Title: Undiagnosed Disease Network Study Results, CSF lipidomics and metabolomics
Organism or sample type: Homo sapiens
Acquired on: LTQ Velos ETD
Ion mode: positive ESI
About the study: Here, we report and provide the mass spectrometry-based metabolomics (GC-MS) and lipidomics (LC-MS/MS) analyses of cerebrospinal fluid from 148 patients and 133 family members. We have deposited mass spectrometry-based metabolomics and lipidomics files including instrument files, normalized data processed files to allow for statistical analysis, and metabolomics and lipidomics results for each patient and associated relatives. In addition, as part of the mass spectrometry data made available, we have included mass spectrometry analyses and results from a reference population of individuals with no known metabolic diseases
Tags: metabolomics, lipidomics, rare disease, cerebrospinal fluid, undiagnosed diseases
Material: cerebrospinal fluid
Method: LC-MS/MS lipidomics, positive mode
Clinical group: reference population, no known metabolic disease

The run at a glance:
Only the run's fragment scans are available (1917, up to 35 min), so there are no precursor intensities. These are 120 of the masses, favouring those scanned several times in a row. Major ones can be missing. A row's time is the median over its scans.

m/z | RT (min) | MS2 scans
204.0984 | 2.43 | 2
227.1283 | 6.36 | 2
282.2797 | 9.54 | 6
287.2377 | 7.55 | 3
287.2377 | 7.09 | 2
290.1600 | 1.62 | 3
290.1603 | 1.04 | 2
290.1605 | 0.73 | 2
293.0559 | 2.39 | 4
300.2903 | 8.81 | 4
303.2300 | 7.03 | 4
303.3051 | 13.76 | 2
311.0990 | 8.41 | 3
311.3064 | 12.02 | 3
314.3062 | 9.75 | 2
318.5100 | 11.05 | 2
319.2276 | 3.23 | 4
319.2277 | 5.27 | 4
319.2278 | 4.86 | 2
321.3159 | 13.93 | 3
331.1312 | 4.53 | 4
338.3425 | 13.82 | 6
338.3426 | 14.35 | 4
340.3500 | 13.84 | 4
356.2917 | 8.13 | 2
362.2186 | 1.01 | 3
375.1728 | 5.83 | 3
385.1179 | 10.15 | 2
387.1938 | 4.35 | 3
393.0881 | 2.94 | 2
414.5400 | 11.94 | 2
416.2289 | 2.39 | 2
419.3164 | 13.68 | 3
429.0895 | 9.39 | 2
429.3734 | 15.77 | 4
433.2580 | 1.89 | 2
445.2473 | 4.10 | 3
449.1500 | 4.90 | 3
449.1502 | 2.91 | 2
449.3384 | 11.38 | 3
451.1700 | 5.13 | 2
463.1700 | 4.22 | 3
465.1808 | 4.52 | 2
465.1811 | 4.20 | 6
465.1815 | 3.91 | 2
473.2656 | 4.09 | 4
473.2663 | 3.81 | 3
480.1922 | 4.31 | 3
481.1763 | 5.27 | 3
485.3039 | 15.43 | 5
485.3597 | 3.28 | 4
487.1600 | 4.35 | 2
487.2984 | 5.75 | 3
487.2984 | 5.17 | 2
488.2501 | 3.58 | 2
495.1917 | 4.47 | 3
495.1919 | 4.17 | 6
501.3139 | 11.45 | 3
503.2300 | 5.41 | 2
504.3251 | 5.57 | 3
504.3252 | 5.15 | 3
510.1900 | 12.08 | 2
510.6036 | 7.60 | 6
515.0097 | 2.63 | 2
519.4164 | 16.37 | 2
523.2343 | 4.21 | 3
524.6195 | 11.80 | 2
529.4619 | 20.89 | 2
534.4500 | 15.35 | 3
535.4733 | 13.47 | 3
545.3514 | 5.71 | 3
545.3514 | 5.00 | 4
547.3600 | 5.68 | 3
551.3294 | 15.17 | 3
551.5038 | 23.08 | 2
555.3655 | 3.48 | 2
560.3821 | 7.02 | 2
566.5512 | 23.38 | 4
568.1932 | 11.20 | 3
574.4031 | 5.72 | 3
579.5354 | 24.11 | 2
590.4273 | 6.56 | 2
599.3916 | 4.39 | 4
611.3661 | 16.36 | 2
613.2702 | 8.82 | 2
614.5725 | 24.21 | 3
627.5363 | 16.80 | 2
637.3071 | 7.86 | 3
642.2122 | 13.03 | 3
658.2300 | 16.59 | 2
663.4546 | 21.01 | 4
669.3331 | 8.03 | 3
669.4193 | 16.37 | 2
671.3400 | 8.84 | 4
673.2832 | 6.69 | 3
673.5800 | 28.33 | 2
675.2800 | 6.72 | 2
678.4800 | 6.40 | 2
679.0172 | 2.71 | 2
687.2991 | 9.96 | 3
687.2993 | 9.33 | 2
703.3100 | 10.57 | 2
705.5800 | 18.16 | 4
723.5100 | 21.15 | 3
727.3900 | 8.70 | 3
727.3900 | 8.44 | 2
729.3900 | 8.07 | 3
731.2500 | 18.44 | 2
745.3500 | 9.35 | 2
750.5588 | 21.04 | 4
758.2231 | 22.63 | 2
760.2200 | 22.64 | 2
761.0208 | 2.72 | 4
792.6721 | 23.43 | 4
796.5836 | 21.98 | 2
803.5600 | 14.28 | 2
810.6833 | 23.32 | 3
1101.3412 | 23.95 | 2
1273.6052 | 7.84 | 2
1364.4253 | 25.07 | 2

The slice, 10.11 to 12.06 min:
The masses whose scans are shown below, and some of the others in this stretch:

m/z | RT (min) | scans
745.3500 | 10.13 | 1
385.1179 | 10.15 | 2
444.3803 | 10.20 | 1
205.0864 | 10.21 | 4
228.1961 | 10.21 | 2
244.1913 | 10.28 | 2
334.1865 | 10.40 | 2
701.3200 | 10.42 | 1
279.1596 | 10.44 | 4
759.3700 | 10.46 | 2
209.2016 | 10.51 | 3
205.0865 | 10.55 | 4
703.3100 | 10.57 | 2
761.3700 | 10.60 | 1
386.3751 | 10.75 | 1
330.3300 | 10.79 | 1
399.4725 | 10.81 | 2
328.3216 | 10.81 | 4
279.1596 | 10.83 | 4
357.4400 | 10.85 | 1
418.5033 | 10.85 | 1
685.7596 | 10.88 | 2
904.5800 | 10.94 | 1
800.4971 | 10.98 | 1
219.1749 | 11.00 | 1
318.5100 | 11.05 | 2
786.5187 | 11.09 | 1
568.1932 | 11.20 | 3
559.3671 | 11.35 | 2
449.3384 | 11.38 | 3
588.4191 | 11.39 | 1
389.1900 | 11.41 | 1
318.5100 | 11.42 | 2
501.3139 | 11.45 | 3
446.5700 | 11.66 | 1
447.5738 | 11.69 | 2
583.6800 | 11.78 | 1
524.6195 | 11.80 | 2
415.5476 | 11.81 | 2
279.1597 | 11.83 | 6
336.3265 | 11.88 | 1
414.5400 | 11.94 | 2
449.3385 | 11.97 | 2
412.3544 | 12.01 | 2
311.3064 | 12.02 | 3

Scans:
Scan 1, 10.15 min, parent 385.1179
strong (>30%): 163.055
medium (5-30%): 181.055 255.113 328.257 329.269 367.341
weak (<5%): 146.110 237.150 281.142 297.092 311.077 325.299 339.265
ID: By mass alone: 163.055 C13H7+.

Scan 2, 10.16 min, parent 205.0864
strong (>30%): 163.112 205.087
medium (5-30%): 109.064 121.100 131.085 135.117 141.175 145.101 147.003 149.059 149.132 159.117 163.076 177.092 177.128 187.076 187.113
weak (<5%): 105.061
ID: Best ion formula, uncertain: C12H13O3+. This scan alone may not settle the call.

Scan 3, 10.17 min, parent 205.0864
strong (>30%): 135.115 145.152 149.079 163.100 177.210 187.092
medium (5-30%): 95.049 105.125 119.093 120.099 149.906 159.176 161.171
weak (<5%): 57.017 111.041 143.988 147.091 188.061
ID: Best ion formula, uncertain: C12H13O3+. This scan alone may not settle the call. Much of the strong signal is not assigned to this ion.

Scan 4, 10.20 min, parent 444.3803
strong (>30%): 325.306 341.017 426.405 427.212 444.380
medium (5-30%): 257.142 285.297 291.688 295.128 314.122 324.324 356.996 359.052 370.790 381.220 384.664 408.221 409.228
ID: Reads as siloxane background ion. This scan alone may not settle the call. Confidence 0.93.

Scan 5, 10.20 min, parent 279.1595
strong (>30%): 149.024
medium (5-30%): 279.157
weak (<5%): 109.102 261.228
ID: Tentatively Dibutyl phthalate, CCCCOC(=O)c1ccccc1C(=O)OCCCC or a related isomer (C16H22O4, [M+H]+). Confidence 0.51. Class: Benzene and substituted derivatives.

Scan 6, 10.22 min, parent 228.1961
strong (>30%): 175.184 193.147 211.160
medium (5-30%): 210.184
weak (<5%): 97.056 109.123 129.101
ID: Best ion formula, uncertain: C13H26NO2+. Much of the strong signal is not assigned to this ion.

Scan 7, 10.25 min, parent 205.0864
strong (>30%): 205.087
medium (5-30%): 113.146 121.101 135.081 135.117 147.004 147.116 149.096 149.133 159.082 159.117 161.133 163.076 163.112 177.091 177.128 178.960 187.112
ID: Best ion formula, uncertain: C12H13O3+. This scan alone may not settle the call.

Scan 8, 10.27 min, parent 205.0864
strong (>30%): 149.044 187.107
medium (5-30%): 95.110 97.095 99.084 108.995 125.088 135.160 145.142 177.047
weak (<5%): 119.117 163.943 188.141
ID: Best ion formula, uncertain: C12H13O3+. This scan alone may not settle the call. Much of the strong signal is not assigned to this ion.

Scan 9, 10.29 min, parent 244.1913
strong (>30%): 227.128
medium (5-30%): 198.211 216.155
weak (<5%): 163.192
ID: Composition C13H26NO3+; not identified further. This scan alone may not settle the call. Much of the strong signal is not assigned to this ion.

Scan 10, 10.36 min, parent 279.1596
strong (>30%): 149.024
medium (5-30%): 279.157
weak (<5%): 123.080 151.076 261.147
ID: Tentatively Dibutyl phthalate, CCCCOC(=O)c1ccccc1C(=O)OCCCC or a related isomer (C16H22O4, [M+H]+). Confidence 0.52. Class: Benzene and substituted derivatives.

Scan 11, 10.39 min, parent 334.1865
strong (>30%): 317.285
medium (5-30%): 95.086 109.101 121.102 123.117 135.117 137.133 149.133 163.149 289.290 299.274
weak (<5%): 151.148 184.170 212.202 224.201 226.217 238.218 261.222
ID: By mass alone: 137.133 C10H17+, 135.117 C10H15+, 123.117 C9H15+, 109.101 C8H13+, 95.086 C7H11+.

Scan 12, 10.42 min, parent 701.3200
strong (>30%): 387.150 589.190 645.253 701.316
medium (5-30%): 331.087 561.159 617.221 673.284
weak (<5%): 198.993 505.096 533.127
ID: No annotation.

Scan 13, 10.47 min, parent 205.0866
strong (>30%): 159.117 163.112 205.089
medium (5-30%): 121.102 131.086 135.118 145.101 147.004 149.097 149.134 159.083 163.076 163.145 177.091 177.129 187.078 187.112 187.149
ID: Best ion formula, uncertain: C12H13O3+. This scan alone may not settle the call.

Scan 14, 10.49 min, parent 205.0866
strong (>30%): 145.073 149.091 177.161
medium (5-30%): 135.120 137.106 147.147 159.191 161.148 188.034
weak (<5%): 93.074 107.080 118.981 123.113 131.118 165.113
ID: Best ion formula, uncertain: C12H13O3+. This scan alone may not settle the call. Much of the strong signal is not assigned to this ion.

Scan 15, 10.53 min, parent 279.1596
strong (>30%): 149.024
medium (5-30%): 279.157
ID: C16H23O4+; most likely C16H22O4 as [M+H]+. No structure assigned. Confidence 0.93. Class: Benzene and substituted derivatives.
Chance of each structure for C16H22O4 [M+H]+: 0.25 Dibutyl phthalate, CCCCOC(=O)c1ccccc1C(=O)OCCCC; 0.06 Diisobutyl phthalate, CC(C)COC(=O)c1ccccc1C(=O)OCC(C)C; 0.05 Octyl hydrogen phthalate, CCCCCCCCOC(=O)c1ccccc1C(=O)O; 0.64 none of these

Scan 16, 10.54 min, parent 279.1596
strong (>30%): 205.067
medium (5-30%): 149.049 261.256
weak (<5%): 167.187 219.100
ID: Composition C16H23O4+; not identified further. This scan alone may not settle the call. Much of the strong signal is not assigned to this ion.

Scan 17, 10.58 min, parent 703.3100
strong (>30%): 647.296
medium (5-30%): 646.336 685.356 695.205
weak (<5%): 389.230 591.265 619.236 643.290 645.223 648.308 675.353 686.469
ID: Ranked ion formulas (unconfirmed): C40H46F2N2O5P+, score 0.84. The first would be C40H45F2N2O5P as [M+H]+.

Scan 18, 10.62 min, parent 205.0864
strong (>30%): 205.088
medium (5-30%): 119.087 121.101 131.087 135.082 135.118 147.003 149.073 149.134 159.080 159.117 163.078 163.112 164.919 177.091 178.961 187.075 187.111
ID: Best ion formula, uncertain: C12H13O3+.

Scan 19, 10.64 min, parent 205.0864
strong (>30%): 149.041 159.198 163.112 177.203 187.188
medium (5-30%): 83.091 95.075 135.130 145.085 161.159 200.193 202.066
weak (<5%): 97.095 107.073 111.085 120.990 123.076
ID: Best ion formula, uncertain: C12H13O3+. This scan alone may not settle the call. Much of the strong signal is not assigned to this ion.

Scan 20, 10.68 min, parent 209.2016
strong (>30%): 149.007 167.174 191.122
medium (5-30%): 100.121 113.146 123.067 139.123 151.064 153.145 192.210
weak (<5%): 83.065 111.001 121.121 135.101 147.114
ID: By mass alone: 139.123 C8H15N2+.

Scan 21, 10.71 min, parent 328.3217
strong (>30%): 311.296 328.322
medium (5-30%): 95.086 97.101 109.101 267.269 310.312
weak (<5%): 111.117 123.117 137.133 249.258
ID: [M+H]+ of C20H41NO2; probably NAE 18:0, CCCCCCCCCCCCCCCCCC(=O)NCCO or a near isomer. Confidence 0.70. Class: Organonitrogen compounds.

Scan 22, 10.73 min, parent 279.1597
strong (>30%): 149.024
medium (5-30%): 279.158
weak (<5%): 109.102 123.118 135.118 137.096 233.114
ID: C16H23O4+; most likely C16H22O4 as [M+H]+. No structure assigned. Confidence 0.90. Class: Benzene and substituted derivatives. This scan alone may not settle the call.
Chance of each structure for C16H22O4 [M+H]+: 0.34 Dibutyl phthalate, CCCCOC(=O)c1ccccc1C(=O)OCCCC; 0.05 Diisobutyl phthalate, CC(C)COC(=O)c1ccccc1C(=O)OCC(C)C; 0.05 Octyl hydrogen phthalate, CCCCCCCCOC(=O)c1ccccc1C(=O)O; 0.56 none of these

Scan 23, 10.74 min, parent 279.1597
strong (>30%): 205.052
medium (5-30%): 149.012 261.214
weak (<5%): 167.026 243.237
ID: Composition C16H23O4+; not identified further. This scan alone may not settle the call. Much of the strong signal is not assigned to this ion.

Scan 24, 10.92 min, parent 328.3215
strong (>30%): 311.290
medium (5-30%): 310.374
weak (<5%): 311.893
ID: Composition C20H42NO2+; not identified further. Much of the strong signal is not assigned to this ion.

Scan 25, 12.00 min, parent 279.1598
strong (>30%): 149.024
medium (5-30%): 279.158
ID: C16H23O4+; most likely C16H22O4 as [M+H]+. No structure assigned. Confidence 0.97. Class: Benzene and substituted derivatives.
Chance of each structure for C16H22O4 [M+H]+: 0.37 Dibutyl phthalate, CCCCOC(=O)c1ccccc1C(=O)OCCCC; 0.07 Diisobutyl phthalate, CC(C)COC(=O)c1ccccc1C(=O)OCC(C)C; 0.05 Octyl hydrogen phthalate, CCCCCCCCOC(=O)c1ccccc1C(=O)O; 0.51 none of these

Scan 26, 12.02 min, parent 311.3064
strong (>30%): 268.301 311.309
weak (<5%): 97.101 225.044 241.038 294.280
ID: C19H39N2O+; most likely C19H38N2O as [M+H]+. No structure assigned. Confidence 0.85.
Chance of each structure for C19H38N2O [M+H]+: 0.52 [(Z)-octadec-9-enyl]urea, CCCCCCCCC=CCCCCCCCCNC(N)=O; 0.48 none of these

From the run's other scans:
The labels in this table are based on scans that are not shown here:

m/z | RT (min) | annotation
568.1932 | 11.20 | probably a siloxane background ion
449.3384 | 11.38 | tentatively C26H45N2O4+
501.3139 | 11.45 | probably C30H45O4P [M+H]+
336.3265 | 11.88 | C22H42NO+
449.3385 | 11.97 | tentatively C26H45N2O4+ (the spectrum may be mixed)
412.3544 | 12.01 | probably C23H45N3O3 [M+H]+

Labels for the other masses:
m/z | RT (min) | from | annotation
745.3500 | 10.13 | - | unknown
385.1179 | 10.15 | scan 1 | unknown
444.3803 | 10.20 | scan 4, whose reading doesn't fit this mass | unknown
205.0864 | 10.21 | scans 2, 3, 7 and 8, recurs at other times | tentatively C12H13O3+ (perhaps background, or a peak's tail)
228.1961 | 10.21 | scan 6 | tentatively C13H26NO2+ (the spectrum may be mixed)
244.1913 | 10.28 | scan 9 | probably C13H26NO3+ (the spectrum may be mixed)
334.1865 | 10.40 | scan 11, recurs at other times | unknown (perhaps background, or a peak's tail)
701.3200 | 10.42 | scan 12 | unknown
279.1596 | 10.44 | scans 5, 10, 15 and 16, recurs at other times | tentatively Dibutyl phthalate or an isomer, C16H22O4 [M+H]+, usually a lab contaminant (perhaps background, or a peak's tail)
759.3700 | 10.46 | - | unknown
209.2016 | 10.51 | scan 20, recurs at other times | unknown (perhaps background, or a peak's tail)
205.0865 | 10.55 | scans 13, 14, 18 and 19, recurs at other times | tentatively C12H13O3+ (perhaps background, or a peak's tail)
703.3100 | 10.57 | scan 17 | unknown
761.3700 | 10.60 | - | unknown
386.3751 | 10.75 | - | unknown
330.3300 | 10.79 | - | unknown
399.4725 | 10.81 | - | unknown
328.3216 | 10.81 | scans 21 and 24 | likely NAE 18:0 or an isomer, C20H41NO2 [M+H]+
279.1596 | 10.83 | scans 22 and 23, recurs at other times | probably C16H22O4 [M+H]+ (perhaps background, or a peak's tail)
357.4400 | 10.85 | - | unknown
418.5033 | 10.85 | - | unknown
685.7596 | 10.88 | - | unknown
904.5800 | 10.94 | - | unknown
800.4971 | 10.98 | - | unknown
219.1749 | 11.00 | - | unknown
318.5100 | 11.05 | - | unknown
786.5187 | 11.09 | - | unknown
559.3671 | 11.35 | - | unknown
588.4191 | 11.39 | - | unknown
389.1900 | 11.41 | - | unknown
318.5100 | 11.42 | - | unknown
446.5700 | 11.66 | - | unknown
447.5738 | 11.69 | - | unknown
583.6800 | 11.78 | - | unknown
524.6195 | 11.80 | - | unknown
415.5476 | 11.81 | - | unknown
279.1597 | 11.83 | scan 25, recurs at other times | probably C16H22O4 [M+H]+ (perhaps background, or a peak's tail)
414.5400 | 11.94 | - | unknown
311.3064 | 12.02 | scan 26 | probably C19H38N2O [M+H]+